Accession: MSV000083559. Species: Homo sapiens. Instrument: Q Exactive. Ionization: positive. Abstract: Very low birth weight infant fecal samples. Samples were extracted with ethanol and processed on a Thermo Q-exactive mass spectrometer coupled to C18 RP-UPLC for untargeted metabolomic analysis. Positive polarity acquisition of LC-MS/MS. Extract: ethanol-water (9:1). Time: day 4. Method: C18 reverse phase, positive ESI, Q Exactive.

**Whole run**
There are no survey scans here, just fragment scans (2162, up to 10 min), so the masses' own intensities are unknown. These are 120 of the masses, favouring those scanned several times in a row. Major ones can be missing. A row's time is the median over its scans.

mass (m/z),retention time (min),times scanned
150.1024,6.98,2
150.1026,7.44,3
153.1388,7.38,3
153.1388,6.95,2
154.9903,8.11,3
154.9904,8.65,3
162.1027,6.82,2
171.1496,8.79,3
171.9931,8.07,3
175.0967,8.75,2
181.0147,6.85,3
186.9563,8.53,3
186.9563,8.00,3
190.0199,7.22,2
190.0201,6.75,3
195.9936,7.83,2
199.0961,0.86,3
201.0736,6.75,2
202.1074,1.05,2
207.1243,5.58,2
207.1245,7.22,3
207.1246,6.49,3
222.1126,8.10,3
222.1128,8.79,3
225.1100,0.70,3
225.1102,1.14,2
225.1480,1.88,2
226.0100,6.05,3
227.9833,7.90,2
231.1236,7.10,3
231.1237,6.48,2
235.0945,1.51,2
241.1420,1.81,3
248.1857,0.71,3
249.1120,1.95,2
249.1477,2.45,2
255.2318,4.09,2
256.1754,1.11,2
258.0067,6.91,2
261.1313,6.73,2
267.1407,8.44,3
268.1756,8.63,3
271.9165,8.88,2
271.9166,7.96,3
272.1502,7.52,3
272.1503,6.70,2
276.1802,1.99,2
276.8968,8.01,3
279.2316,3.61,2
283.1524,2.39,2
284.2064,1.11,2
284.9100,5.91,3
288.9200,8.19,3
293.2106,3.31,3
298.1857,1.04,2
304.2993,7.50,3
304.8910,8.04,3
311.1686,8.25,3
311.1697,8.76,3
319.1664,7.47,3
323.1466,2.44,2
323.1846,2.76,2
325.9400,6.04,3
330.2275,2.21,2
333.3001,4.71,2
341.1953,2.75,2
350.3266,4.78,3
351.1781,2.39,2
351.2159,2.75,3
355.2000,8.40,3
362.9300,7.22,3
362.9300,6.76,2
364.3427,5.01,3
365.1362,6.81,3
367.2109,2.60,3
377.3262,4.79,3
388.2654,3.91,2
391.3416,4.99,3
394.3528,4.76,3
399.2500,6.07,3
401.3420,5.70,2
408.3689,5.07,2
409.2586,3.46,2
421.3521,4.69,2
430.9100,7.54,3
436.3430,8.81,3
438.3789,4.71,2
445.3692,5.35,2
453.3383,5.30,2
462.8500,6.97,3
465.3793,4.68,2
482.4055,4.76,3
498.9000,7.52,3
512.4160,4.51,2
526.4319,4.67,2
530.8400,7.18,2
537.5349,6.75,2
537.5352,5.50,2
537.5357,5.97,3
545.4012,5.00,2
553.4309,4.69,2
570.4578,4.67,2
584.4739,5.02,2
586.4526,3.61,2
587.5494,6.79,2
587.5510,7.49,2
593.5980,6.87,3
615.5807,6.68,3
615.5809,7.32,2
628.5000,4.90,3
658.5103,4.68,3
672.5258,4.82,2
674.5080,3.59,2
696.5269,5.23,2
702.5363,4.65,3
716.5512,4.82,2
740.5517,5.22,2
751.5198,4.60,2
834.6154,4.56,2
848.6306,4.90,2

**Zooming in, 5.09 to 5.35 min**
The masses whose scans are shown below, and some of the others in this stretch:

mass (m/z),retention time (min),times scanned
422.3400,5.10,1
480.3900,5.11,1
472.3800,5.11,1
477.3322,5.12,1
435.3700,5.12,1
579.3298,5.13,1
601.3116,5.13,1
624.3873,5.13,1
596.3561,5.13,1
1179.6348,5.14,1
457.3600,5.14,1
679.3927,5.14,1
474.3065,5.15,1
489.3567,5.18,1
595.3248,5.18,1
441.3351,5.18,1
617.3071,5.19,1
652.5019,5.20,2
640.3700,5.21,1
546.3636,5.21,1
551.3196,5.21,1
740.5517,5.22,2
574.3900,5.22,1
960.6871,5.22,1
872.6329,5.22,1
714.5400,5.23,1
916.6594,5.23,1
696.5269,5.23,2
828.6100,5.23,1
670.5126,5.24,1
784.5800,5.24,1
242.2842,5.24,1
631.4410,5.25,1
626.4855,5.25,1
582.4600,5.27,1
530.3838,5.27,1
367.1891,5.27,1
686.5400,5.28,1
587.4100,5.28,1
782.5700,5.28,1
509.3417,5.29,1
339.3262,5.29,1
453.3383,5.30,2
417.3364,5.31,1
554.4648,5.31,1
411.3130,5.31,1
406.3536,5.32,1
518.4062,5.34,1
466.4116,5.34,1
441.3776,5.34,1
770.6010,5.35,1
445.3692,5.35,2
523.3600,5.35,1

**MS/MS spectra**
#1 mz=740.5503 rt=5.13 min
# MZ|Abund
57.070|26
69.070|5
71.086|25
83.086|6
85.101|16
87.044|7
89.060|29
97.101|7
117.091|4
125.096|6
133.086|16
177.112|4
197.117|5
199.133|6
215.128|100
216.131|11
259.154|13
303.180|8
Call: Ion C38H78NO12+, likely [M+NH4]+ of C38H74O12; structure open. This scan alone may not settle the call. Estimated probability 0.88.
Possible structures for C38H74O12 [M+NH4]+ (probability): CCCCCCCCC=CCCCCCCCC(=O)OCCOCCOCCOCCOCCOCCOCCOCCOCCOCCO (in silico), p=0.18; something else, p=0.82
Fragment ions: m/z 303.180 C15H27O6+; m/z 259.154 C13H23O5+; m/z 215.128 C11H19O4+; m/z 199.133 C11H19O3+; m/z 197.117 C11H17O3+; m/z 177.112 C8H17O4+; m/z 133.086 C6H13O3+; m/z 125.096 C8H13O+; m/z 117.091 C6H13O2+; m/z 97.101 C7H13+; m/z 89.060 C4H9O2+; m/z 87.044 C4H7O2+; m/z 85.101 C6H13+; m/z 83.086 C6H11+; m/z 71.086 C5H11+; m/z 69.070 C5H9+; m/z 57.070 C4H9+

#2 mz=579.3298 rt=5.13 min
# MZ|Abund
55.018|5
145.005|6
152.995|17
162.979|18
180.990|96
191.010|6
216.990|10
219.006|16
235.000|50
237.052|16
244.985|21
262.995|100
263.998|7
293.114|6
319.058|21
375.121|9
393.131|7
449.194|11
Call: Ion C28H52O10P+, likely [M+H]+ of C28H51O10P; structure open. Estimated probability 0.86.
Possible structures for C28H51O10P [M+H]+ (probability): CCCCOC(=O)CC(C(=O)OCCCC)P(=O)(OCCCC)C(CC(=O)OCCCC)C(=O)OCCCC (in silico), p=0.18; something else, p=0.82
Fragment ions: m/z 449.194 C20H34O9P+ (C8H18O lost); m/z 393.131 C16H26O9P+ (C12H26O lost); m/z 293.114 C12H22O6P+; m/z 262.995 C8H8O8P+; m/z 244.985 C8H6O7P+; m/z 237.052 C8H14O6P+; m/z 235.000 C7H8O7P+; m/z 219.006 C7H8O6P+; m/z 216.990 C7H6O6P+; m/z 191.010 C6H8O5P+; m/z 180.990 C4H6O6P+; m/z 162.979 C4H4O5P+; m/z 152.995 C3H6O5P+; m/z 145.005 C5H6O3P+; m/z 55.018 C3H3O+

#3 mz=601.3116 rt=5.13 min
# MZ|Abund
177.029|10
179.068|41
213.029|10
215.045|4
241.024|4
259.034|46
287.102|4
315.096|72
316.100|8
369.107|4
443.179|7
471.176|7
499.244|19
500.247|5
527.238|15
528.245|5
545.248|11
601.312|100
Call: Elutes with scan 2, and the two masses fit one molecule, C28H51O10P, as [M+H]+ there and [M+Na]+ here. So this ion is probably C28H51NaO10P+.
Fragment ions: m/z 601.312 precursor; m/z 545.248 C24H43NaO10P+ (C4H8 lost); m/z 527.238 C24H41NaO9P+ (C4H10O lost); m/z 471.176 C20H33NaO9P+ (C8H18O lost); m/z 443.179 C19H33NaO8P+ (C9H18O2 lost); m/z 369.107 C15H23NaO7P+; m/z 315.096 C12H21NaO6P+; m/z 287.102 C11H21NaO5P+; m/z 259.034 C8H13NaO6P+; m/z 241.024 C8H11NaO5P+; m/z 215.045 C7H13NaO4P+; m/z 213.029 C7H11NaO4P+; m/z 179.068 C8H12NaO3+; m/z 177.029 C4H11NaO4P+

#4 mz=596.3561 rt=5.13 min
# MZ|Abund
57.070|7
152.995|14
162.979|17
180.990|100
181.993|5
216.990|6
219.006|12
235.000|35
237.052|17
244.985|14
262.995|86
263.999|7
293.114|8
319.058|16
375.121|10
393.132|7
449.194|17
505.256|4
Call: Comes out with scan 2, and together they fit one molecule, C28H51O10P, as [M+H]+ there and [M+NH4]+ here. That would make the ion C28H55NO10P+.
Fragment ions: m/z 319.058 C12H16O8P+; m/z 293.114 C12H22O6P+; m/z 262.995 C8H8O8P+; m/z 244.985 C8H6O7P+; m/z 237.052 C8H14O6P+; m/z 235.000 C7H8O7P+; m/z 219.006 C7H8O6P+; m/z 216.990 C7H6O6P+; m/z 180.990 C4H6O6P+; m/z 162.979 C4H4O5P+; m/z 152.995 C3H6O5P+; m/z 57.070 C4H9+

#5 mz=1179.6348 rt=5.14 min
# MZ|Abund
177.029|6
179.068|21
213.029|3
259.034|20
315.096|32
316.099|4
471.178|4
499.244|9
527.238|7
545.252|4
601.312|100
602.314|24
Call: Elutes with scan 2, and together they fit one molecule, C28H51O10P, as [M+H]+ there and [2M+Na]+ here. So this ion is probably C56H102NaO20P2+.

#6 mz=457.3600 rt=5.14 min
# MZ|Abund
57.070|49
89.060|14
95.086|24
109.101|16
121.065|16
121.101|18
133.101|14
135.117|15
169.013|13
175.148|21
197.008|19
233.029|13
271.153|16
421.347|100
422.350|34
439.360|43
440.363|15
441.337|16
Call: Low-mass fragments fit 135.117 C10H15+, 133.101 C10H13+, 121.101 C9H13+, 109.101 C8H13+, 95.086 C7H11+, 89.060 C4H9O2+, 57.070 C4H9+.

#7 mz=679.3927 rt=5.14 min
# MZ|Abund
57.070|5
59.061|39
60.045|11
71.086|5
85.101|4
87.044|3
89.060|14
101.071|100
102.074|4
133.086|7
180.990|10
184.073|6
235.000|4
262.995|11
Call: Low-mass fragments fit 101.071 C4H9N2O+, 89.060 C4H9O2+, 71.086 C5H11+, 60.045 C2H6NO+, 59.061 C2H7N2+, 57.070 C4H9+.

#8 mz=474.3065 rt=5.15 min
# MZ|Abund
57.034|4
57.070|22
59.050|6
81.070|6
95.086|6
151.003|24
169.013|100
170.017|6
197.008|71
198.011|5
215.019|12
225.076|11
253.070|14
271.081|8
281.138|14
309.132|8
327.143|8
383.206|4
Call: Ion C24H44NO8+, likely [M+NH4]+ of C24H40O8; structure open. Estimated probability 0.89. Likely class: Carboxylic acids and derivatives. This scan alone may not settle the call.
Possible structures for C24H40O8 [M+NH4]+ (probability): CC(C)COC(=O)C1C(C(=O)OCC(C)C)C(C(=O)OCC(C)C)C1C(=O)OCC(C)C, p=0.11; CCCCOC(=O)C1C(C(=O)OCCCC)C(C(=O)OCCCC)C1C(=O)OCCCC (in silico), p=0.04; something else, p=0.85
Fragment ions: m/z 253.070 C12H13O6+; m/z 225.076 C11H13O5+; m/z 215.019 C8H7O7+; m/z 197.008 C8H5O6+; m/z 169.013 C7H5O5+; m/z 95.086 C7H11+; m/z 81.070 C6H9+; m/z 59.050 C3H7O+; m/z 57.070 C4H9+; m/z 57.034 C3H5O+

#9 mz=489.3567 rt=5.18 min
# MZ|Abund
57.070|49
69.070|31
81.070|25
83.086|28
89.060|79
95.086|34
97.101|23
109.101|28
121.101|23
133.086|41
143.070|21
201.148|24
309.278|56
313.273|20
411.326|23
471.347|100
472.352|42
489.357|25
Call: Best ion formula, uncertain: C30H49O5+. Estimated probability 0.81.
Fragment ions: m/z 489.357 precursor; m/z 471.347 C30H47O4+ (H2O lost); m/z 411.326 C28H43O2+ (C2H6O3 lost); m/z 313.273 C19H37O3+ (C11H12O2 lost); m/z 309.278 C20H37O2+ (C10H12O3 lost); m/z 201.148 C11H21O3+; m/z 143.070 C7H11O3+; m/z 121.101 C9H13+; m/z 109.101 C8H13+; m/z 97.101 C7H13+; m/z 95.086 C7H11+; m/z 83.086 C6H11+; m/z 81.070 C6H9+; m/z 69.070 C5H9+; m/z 57.070 C4H9+

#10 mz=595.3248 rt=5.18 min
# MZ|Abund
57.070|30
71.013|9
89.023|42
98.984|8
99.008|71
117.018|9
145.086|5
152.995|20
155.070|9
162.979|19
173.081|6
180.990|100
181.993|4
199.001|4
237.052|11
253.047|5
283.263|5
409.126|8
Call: Best ion formula, uncertain: C28H52O11P+. Estimated probability 0.65.
Fragment ions: m/z 409.126 C16H26O10P+ (C12H26O lost); m/z 283.263 C18H35O2+; m/z 253.047 C8H14O7P+; m/z 237.052 C8H14O6P+; m/z 199.001 C4H8O7P+; m/z 180.990 C4H6O6P+; m/z 173.081 C8H13O4+; m/z 162.979 C4H4O5P+; m/z 155.070 C8H11O3+; m/z 152.995 C3H6O5P+; m/z 145.086 C7H13O3+; m/z 117.018 C4H5O4+; m/z 99.008 C4H3O3+; m/z 98.984 H4O4P+; m/z 89.023 C3H5O3+; m/z 71.013 C3H3O2+; m/z 57.070 C4H9+

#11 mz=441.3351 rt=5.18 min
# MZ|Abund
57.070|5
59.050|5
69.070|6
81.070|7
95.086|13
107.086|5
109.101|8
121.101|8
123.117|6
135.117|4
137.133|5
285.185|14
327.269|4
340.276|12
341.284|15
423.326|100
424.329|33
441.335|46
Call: Ion C29H45O3+, likely [M+H]+ of C29H44O3; structure open. Estimated probability 0.87.
Fragment ions: m/z 441.335 precursor; m/z 423.326 C29H43O2+ (H2O lost); m/z 341.284 C24H37O+ (C5H8O2 lost); m/z 340.276 C24H36O+•; m/z 327.269 C23H35O+ (C6H10O2 lost); m/z 285.185 C19H25O2+ (C10H20O lost); m/z 137.133 C10H17+; m/z 135.117 C10H15+; m/z 123.117 C9H15+; m/z 121.101 C9H13+; m/z 109.101 C8H13+; m/z 107.086 C8H11+; m/z 95.086 C7H11+; m/z 81.070 C6H9+; m/z 69.070 C5H9+; m/z 59.050 C3H7O+; m/z 57.070 C4H9+

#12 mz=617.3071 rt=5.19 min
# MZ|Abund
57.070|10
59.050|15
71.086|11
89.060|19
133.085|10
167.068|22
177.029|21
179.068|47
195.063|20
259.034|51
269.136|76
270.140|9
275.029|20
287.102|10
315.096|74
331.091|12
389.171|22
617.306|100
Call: Low-mass fragments fit 89.060 C4H9O2+, 71.086 C5H11+, 59.050 C3H7O+, 57.070 C4H9+. Commonly read as 89.060 (polyethylene glycol unit), though other structures fit.

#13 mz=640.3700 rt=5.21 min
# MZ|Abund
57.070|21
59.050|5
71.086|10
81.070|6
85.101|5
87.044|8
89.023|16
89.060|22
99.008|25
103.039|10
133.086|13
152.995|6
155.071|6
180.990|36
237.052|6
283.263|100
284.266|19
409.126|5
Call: Low-mass fragments fit 103.039 C4H7O3+, 99.008 C4H3O3+, 89.060 C4H9O2+, 89.023 C3H5O3+, 87.044 C4H7O2+, 85.101 C6H13+, 81.070 C6H9+, 71.086 C5H11+, 57.070 C4H9+. Commonly read as 89.060 (polyethylene glycol unit), though other structures fit.

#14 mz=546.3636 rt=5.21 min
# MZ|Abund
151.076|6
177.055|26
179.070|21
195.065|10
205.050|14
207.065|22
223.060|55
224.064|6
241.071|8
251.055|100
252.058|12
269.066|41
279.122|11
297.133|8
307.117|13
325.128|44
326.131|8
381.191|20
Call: Ion C28H52NO9+, likely [M+NH4]+ of C28H48O9; structure open. Estimated probability 0.88.
Fragment ions: m/z 297.133 C15H21O6+; m/z 279.122 C15H19O5+; m/z 269.066 C12H13O7+; m/z 251.055 C12H11O6+; m/z 241.071 C11H13O6+; m/z 223.060 C11H11O5+; m/z 207.065 C11H11O4+; m/z 205.050 C11H9O4+; m/z 195.065 C10H11O4+; m/z 179.070 C10H11O3+; m/z 177.055 C10H9O3+; m/z 151.076 C9H11O2+

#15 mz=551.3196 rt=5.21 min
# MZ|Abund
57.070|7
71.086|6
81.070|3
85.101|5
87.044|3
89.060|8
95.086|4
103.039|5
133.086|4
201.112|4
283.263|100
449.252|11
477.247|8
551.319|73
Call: Appears at about the same time as scan 14, and together they fit one molecule, C28H48O9, as [M+NH4]+ there and [M+Na]+ here. The ion is then C28H48NaO9+.
Fragment ions: m/z 551.319 precursor; m/z 477.247 C24H38NaO8+ (C4H10O lost); m/z 283.263 C18H35O2+; m/z 133.086 C6H13O3+; m/z 103.039 C4H7O3+; m/z 95.086 C7H11+; m/z 89.060 C4H9O2+; m/z 85.101 C6H13+; m/z 71.086 C5H11+; m/z 57.070 C4H9+

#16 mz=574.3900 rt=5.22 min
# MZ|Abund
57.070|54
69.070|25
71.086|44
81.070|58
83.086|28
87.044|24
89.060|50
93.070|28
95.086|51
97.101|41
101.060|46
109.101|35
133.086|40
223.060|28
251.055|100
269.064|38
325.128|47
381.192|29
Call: Low-mass fragments fit 109.101 C8H13+, 97.101 C7H13+, 95.086 C7H11+, 93.070 C7H9+, 89.060 C4H9O2+, 87.044 C4H7O2+, 83.086 C6H11+, 81.070 C6H9+, 71.086 C5H11+, 69.070 C5H9+, 57.070 C4H9+. Commonly read as 89.060 (polyethylene glycol unit), though other structures fit. Formula candidates: C30H57NO7P+, score 0.18.

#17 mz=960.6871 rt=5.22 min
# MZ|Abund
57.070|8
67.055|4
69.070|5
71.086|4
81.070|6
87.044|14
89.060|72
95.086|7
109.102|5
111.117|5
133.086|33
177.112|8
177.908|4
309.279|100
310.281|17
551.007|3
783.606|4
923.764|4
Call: Low-mass fragments fit 95.086 C7H11+, 89.060 C4H9O2+, 87.044 C4H7O2+, 81.070 C6H9+, 57.070 C4H9+. Commonly read as 89.060 (polyethylene glycol unit), though other structures fit.

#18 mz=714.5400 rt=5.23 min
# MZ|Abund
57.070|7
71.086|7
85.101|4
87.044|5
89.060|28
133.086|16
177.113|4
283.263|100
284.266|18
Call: Likely CCCCCCCCCCCCCCCC(=O)OCCOCCOCCOCCOCCOCCOCCOCCOCCOCCO or a close isomer (C36H72O12, [M+NH4]+). Estimated probability 0.72. Likely class: Fatty Acyls.
Fragment ions: m/z 283.263 C18H35O2+; m/z 133.086 C6H13O3+; m/z 89.060 C4H9O2+; m/z 87.044 C4H7O2+; m/z 85.101 C6H13+; m/z 71.086 C5H11+; m/z 57.070 C4H9+

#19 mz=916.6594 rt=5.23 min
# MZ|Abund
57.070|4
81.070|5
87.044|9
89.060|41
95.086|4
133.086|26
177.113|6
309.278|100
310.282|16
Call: Likely CCCCCCCCC=CCCCCCCCC(=O)OCCOCCOCCOCCOCCOCCOCCOCCOCCOCCOCCOCCOCCOCCO or a close isomer (C46H90O16, [M+NH4]+). Estimated probability 0.74.
Fragment ions: m/z 309.278 C20H37O2+; m/z 177.113 C8H17O4+; m/z 133.086 C6H13O3+; m/z 95.086 C7H11+; m/z 89.060 C4H9O2+; m/z 87.044 C4H7O2+; m/z 81.070 C6H9+

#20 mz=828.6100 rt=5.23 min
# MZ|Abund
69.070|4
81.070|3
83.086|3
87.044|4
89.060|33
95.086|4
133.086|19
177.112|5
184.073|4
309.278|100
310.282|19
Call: [M+NH4]+ of C42H82O14; a weak lead is CCCCCCCCC=CCCCCCCCC(=O)OCCOCCOCCOCCOCCOCCOCCOCCOCCOCCOCCOCCO or something close to it. Estimated probability 0.69.
Fragment ions: m/z 309.278 C20H37O2+; m/z 177.112 C8H17O4+; m/z 133.086 C6H13O3+; m/z 89.060 C4H9O2+; m/z 87.044 C4H7O2+; m/z 69.070 C5H9+

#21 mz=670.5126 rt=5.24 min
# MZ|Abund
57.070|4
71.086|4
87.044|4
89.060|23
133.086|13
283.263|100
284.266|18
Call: [M+NH4]+ of C34H68O11; a weak lead is CCCCCCCCCCCCCCCC(=O)OCCOCCOCCOCCOCCOCCOCCOCCOCCO or something close to it. Estimated probability 0.70. Likely class: Fatty Acyls.
Fragment ions: m/z 283.263 C18H35O2+; m/z 133.086 C6H13O3+; m/z 89.060 C4H9O2+; m/z 87.044 C4H7O2+; m/z 71.086 C5H11+

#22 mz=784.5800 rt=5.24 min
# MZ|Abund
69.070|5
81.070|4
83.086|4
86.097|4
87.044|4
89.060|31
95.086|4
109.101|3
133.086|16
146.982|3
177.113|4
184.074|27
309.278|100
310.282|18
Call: Ion C40H82NO13+, likely [M+NH4]+ of C40H78O13; structure open. This scan alone may not settle the call. Estimated probability 0.88.
Possible structures for C40H78O13 [M+NH4]+ (probability): CCCCCCCCC=CCCCCCCCC(=O)OCCOCCOCCOCCOCCOCCOCCOCCOCCOCCOCCO (in silico), p=0.16; something else, p=0.84
Fragment ions: m/z 309.278 C20H37O2+; m/z 133.086 C6H13O3+; m/z 95.086 C7H11+; m/z 89.060 C4H9O2+; m/z 81.070 C6H9+; m/z 69.070 C5H9+

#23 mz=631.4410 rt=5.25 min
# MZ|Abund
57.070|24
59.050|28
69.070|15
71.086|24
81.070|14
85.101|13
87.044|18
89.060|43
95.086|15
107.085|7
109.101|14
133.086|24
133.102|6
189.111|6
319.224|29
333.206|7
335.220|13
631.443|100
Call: Likely CCCCCCCCCCCCCCCC(=O)OCCOCCOCCOCCOCCOCCOCCOCCO or a close isomer (C32H64O10, [M+Na]+). Estimated probability 0.73. Likely class: Fatty Acyls. Another ion of the same compound would help confirm this.
Fragment ions: m/z 631.443 precursor; m/z 189.111 C9H17O4+; m/z 133.102 C10H13+; m/z 133.086 C6H13O3+; m/z 109.101 C8H13+; m/z 107.085 C8H11+; m/z 95.086 C7H11+; m/z 89.060 C4H9O2+; m/z 87.044 C4H7O2+; m/z 85.101 C6H13+; m/z 81.070 C6H9+; m/z 71.086 C5H11+; m/z 69.070 C5H9+; m/z 59.050 C3H7O+; m/z 57.070 C4H9+

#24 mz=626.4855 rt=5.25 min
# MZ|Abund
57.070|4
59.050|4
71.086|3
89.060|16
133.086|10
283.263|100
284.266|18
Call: Comes out with scan 23, and together they fit one molecule, C32H64O10, as [M+Na]+ there and [M+NH4]+ here. Likely CCCCCCCCCCCCCCCC(=O)OCCOCCOCCOCCOCCOCCOCCOCCO or a close isomer (C32H64O10, [M+NH4]+). Estimated probability 0.78. Likely class: Fatty Acyls.
Fragment ions: m/z 283.263 C18H35O2+; m/z 133.086 C6H13O3+; m/z 89.060 C4H9O2+; m/z 59.050 C3H7O+

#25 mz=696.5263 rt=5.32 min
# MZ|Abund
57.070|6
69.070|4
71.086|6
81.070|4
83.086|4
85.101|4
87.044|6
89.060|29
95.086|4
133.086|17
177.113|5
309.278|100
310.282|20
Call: [M+NH4]+ of C36H70O11; a weak lead is CCCCCCCCC=CCCCCCCCC(=O)OCCOCCOCCOCCOCCOCCOCCOCCOCCO or something close to it. Estimated probability 0.65. Likely class: Fatty Acyls.
Fragment ions: m/z 309.278 C20H37O2+; m/z 177.113 C8H17O4+; m/z 133.086 C6H13O3+; m/z 95.086 C7H11+; m/z 89.060 C4H9O2+; m/z 87.044 C4H7O2+; m/z 85.101 C6H13+; m/z 71.086 C5H11+; m/z 69.070 C5H9+; m/z 57.070 C4H9+

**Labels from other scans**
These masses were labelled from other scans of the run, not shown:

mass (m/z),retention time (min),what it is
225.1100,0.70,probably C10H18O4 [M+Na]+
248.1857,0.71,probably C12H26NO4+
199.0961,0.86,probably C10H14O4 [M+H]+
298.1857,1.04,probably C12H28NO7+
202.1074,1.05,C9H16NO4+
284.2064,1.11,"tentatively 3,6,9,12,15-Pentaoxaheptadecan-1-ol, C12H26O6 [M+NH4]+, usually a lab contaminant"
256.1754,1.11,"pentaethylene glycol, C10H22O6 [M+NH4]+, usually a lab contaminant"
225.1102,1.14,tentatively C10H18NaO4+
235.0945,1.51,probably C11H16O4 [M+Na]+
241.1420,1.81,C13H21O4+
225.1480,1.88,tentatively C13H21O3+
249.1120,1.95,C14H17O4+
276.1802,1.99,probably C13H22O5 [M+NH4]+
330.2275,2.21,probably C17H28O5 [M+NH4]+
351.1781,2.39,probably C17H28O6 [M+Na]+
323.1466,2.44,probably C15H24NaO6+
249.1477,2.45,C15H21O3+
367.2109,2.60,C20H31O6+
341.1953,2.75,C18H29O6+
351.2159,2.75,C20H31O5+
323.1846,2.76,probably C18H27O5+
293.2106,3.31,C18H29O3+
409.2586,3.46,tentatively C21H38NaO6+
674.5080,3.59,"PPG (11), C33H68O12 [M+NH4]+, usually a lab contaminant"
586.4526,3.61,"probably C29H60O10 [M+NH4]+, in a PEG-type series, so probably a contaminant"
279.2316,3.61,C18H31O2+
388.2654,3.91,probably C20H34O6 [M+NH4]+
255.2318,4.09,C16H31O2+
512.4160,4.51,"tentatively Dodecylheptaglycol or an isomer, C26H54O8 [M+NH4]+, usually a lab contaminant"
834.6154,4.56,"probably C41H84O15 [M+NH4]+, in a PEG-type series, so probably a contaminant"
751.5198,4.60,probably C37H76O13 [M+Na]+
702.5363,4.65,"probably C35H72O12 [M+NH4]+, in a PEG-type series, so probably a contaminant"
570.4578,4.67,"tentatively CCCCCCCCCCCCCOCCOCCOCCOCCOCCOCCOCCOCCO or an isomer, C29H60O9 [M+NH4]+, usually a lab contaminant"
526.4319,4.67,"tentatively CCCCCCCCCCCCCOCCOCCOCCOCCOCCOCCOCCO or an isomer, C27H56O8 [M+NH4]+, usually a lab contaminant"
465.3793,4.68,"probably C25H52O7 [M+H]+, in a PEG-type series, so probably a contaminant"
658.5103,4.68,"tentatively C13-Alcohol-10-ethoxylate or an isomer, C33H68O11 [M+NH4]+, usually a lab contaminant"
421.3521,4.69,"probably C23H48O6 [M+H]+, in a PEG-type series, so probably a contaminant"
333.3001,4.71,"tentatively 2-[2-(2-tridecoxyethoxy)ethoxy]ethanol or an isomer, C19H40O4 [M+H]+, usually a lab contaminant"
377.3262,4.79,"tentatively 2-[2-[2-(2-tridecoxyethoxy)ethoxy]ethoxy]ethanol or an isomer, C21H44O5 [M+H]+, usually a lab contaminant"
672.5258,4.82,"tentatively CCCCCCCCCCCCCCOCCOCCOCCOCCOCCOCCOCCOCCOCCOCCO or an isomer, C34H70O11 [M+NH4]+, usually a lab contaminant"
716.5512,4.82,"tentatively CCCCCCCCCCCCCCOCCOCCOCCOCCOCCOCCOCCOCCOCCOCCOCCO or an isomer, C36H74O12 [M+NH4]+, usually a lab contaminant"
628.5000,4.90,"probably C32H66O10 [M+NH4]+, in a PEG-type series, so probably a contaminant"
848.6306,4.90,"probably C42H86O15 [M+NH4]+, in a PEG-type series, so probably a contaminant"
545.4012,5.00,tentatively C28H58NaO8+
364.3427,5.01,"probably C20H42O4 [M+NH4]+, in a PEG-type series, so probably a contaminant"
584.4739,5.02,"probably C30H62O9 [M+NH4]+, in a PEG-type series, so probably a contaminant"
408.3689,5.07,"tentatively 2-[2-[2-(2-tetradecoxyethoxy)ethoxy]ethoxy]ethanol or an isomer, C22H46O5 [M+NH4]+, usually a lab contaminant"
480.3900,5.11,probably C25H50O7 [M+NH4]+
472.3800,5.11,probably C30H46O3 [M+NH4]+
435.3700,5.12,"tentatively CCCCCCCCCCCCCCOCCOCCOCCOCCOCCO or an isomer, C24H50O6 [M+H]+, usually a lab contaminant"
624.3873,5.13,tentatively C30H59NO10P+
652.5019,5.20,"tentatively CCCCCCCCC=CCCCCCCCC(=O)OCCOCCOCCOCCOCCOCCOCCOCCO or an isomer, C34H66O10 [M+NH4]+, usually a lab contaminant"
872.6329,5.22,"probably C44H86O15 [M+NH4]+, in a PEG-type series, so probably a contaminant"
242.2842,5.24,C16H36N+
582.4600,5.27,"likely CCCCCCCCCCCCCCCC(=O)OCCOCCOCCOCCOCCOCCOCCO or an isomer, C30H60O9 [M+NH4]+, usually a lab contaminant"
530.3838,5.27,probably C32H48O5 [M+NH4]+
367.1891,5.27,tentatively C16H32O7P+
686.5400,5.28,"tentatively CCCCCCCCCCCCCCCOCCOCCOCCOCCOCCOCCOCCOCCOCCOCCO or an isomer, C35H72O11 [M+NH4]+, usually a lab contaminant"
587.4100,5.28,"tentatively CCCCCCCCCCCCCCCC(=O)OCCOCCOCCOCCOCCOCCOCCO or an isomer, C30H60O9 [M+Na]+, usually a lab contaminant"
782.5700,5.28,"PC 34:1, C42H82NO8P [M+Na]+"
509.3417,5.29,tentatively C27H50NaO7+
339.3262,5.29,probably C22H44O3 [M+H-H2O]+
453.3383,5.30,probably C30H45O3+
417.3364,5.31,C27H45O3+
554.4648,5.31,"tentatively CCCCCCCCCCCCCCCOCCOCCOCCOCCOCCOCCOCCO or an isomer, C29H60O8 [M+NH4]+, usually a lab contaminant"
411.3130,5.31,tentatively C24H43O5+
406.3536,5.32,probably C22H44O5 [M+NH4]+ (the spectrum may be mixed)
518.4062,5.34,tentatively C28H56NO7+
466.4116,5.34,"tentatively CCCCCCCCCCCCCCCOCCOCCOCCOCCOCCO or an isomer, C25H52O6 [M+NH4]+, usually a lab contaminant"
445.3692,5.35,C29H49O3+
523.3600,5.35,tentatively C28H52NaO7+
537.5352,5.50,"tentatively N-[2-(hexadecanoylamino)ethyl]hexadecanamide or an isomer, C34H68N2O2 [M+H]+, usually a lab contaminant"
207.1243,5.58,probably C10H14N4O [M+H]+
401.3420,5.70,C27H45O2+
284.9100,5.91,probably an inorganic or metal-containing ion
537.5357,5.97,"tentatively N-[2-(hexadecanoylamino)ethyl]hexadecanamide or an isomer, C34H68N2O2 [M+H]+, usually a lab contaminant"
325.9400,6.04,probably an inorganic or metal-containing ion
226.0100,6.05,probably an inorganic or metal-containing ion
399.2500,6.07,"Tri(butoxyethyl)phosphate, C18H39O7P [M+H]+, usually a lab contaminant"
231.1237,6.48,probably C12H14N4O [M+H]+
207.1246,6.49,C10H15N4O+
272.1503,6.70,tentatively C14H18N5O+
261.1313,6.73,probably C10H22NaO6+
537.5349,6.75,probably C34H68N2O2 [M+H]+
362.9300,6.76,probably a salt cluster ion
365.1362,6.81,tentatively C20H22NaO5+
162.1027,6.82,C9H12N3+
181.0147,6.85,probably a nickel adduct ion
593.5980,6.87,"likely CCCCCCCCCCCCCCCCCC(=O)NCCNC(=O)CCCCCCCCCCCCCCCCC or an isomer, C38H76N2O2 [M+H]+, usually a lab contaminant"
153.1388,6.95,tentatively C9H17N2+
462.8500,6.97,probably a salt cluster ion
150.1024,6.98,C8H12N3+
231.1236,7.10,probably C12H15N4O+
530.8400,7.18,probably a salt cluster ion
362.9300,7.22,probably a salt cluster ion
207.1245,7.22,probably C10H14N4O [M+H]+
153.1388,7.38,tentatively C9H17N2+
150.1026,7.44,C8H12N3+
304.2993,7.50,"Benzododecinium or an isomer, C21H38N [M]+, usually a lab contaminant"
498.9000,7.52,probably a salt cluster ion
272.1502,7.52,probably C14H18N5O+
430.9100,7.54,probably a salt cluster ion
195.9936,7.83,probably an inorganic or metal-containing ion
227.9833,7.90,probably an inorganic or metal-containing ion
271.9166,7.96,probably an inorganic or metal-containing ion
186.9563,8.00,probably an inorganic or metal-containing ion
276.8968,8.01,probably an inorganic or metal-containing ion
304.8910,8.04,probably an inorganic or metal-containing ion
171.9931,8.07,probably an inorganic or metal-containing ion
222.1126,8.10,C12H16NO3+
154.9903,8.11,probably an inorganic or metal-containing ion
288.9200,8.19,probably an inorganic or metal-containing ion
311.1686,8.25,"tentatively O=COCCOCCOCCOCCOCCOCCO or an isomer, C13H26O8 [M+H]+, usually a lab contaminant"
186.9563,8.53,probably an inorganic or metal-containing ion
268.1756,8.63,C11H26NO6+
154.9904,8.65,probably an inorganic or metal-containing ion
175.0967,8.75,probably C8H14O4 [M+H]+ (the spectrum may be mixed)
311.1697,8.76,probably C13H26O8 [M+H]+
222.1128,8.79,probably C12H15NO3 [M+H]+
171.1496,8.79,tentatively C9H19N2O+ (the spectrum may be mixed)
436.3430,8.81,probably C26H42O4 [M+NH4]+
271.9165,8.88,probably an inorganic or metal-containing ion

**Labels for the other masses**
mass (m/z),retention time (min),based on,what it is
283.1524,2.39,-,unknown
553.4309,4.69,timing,"probably [M+H]+ of the molecule that gives 570.4578 (tentatively CCCCCCCCCCCCCOCCOCCOCCOCCOCCOCCOCCOCCO or an isomer), usually a lab contaminant"
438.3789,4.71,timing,"probably [M+NH4]+ of the molecule that gives 421.3521 (C23H48O6), in a PEG-type series, so probably a contaminant"
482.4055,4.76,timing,"probably [M+NH4]+ of the molecule that gives 465.3793 (C25H52O7), in a PEG-type series, so probably a contaminant"
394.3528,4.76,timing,"probably [M+NH4]+ of the molecule that gives 377.3262 (C21H44O5), usually a lab contaminant"
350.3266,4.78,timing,"probably [M+NH4]+ of the molecule that gives 333.3001 (tentatively 2-[2-(2-tridecoxyethoxy)ethoxy]ethanol or an isomer), usually a lab contaminant"
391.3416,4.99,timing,"probably [M+H]+ of the molecule that gives 408.3689 (C22H46O5), usually a lab contaminant"
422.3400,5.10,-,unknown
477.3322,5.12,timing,probably [M+Na]+ of the molecule that gives 472.3800 (C30H46O3)
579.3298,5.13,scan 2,probably C28H51O10P [M+H]+
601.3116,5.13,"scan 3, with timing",probably [M+Na]+ of the molecule that gives 579.3298 (C28H51O10P)
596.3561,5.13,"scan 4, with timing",probably [M+NH4]+ of the molecule that gives 579.3298 (C28H51O10P)
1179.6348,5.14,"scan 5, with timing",probably [2M+Na]+ of the molecule that gives 579.3298 (C28H51O10P)
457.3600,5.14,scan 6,unknown
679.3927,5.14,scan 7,unknown
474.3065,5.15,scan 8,probably C24H40O8 [M+NH4]+
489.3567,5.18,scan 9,tentatively C30H49O5+
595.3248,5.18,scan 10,tentatively C28H52O11P+
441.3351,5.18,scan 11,probably C29H44O3 [M+H]+
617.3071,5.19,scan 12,unknown
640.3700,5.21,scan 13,unknown
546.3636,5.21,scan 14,probably C28H48O9 [M+NH4]+
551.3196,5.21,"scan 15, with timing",probably [M+Na]+ of the molecule that gives 546.3636 (C28H48O9)
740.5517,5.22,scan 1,"probably C38H74O12 [M+NH4]+, in a PEG-type series, so probably a contaminant"
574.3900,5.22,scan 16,unknown
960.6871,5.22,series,"probably an ethoxylated polymer, one of a series with steps of C2H4O"
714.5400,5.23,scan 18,"likely CCCCCCCCCCCCCCCC(=O)OCCOCCOCCOCCOCCOCCOCCOCCOCCOCCO or an isomer, C36H72O12 [M+NH4]+, usually a lab contaminant"
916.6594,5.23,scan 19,"likely CCCCCCCCC=CCCCCCCCC(=O)OCCOCCOCCOCCOCCOCCOCCOCCOCCOCCOCCOCCOCCOCCO or an isomer, C46H90O16 [M+NH4]+, usually a lab contaminant"
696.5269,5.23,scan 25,"tentatively CCCCCCCCC=CCCCCCCCC(=O)OCCOCCOCCOCCOCCOCCOCCOCCOCCO or an isomer, C36H70O11 [M+NH4]+, usually a lab contaminant"
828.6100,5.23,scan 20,"tentatively CCCCCCCCC=CCCCCCCCC(=O)OCCOCCOCCOCCOCCOCCOCCOCCOCCOCCOCCOCCO or an isomer, C42H82O14 [M+NH4]+, usually a lab contaminant"
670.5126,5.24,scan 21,"tentatively CCCCCCCCCCCCCCCC(=O)OCCOCCOCCOCCOCCOCCOCCOCCOCCO or an isomer, C34H68O11 [M+NH4]+, usually a lab contaminant"
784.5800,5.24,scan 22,"probably C40H78O13 [M+NH4]+, in a PEG-type series, so probably a contaminant"
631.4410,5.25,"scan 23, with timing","probably [M+Na]+ of the molecule that gives 626.4855 (C32H64O10), usually a lab contaminant"
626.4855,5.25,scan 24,"likely CCCCCCCCCCCCCCCC(=O)OCCOCCOCCOCCOCCOCCOCCOCCO or an isomer, C32H64O10 [M+NH4]+, usually a lab contaminant"
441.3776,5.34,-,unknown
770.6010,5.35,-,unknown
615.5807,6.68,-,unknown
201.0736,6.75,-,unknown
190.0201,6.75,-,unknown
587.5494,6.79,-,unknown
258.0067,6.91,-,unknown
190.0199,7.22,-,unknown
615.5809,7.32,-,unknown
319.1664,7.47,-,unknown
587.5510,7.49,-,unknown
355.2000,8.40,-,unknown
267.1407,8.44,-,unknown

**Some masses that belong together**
- At 4.67 min, 2 masses probably come from one molecule, tentatively CCCCCCCCCCCCCOCCOCCOCCOCCOCCOCCOCCOCCO or an isomer (C29H60O9), usually a lab contaminant: 570.4578 [M+NH4]+ and 553.4309 [M+H]+.
- At 4.68 min, 2 masses probably come from one molecule, C25H52O7, in a PEG-type series, so probably a contaminant: 465.3793 [M+H]+ and 482.4055 [M+NH4]+.
- At 4.69 min, 2 masses probably come from one molecule, C23H48O6, in a PEG-type series, so probably a contaminant: 421.3521 [M+H]+ and 438.3789 [M+NH4]+.
- At 4.71 min, 2 masses probably come from one molecule, tentatively 2-[2-(2-tridecoxyethoxy)ethoxy]ethanol or an isomer (C19H40O4), usually a lab contaminant: 333.3001 [M+H]+ and 350.3266 [M+NH4]+.
- At 4.79 min, 2 masses probably come from one molecule, tentatively 2-[2-[2-(2-tridecoxyethoxy)ethoxy]ethoxy]ethanol or an isomer (C21H44O5), usually a lab contaminant: 377.3262 [M+H]+ and 394.3528 [M+NH4]+.
- At 5.07 min, 2 masses probably come from one molecule, tentatively 2-[2-[2-(2-tetradecoxyethoxy)ethoxy]ethoxy]ethanol or an isomer (C22H46O5), usually a lab contaminant: 408.3689 [M+NH4]+ and 391.3416 [M+H]+.
- At 5.11 min, 2 masses probably come from one molecule, C30H46O3: 472.3800 [M+NH4]+ and 477.3322 [M+Na]+.
- At 5.13 min, 4 masses probably come from one molecule, C28H51O10P: 579.3298 [M+H]+, 601.3116 [M+Na]+, 596.3561 [M+NH4]+ and 1179.6348 [2M+Na]+.
- At 5.21 min, 2 masses probably come from one molecule, C28H48O9: 546.3636 [M+NH4]+ and 551.3196 [M+Na]+.
- At 5.25 min, 2 masses probably come from one molecule, likely CCCCCCCCCCCCCCCC(=O)OCCOCCOCCOCCOCCOCCOCCOCCO or an isomer (C32H64O10), usually a lab contaminant: 626.4855 [M+NH4]+ and 631.4410 [M+Na]+.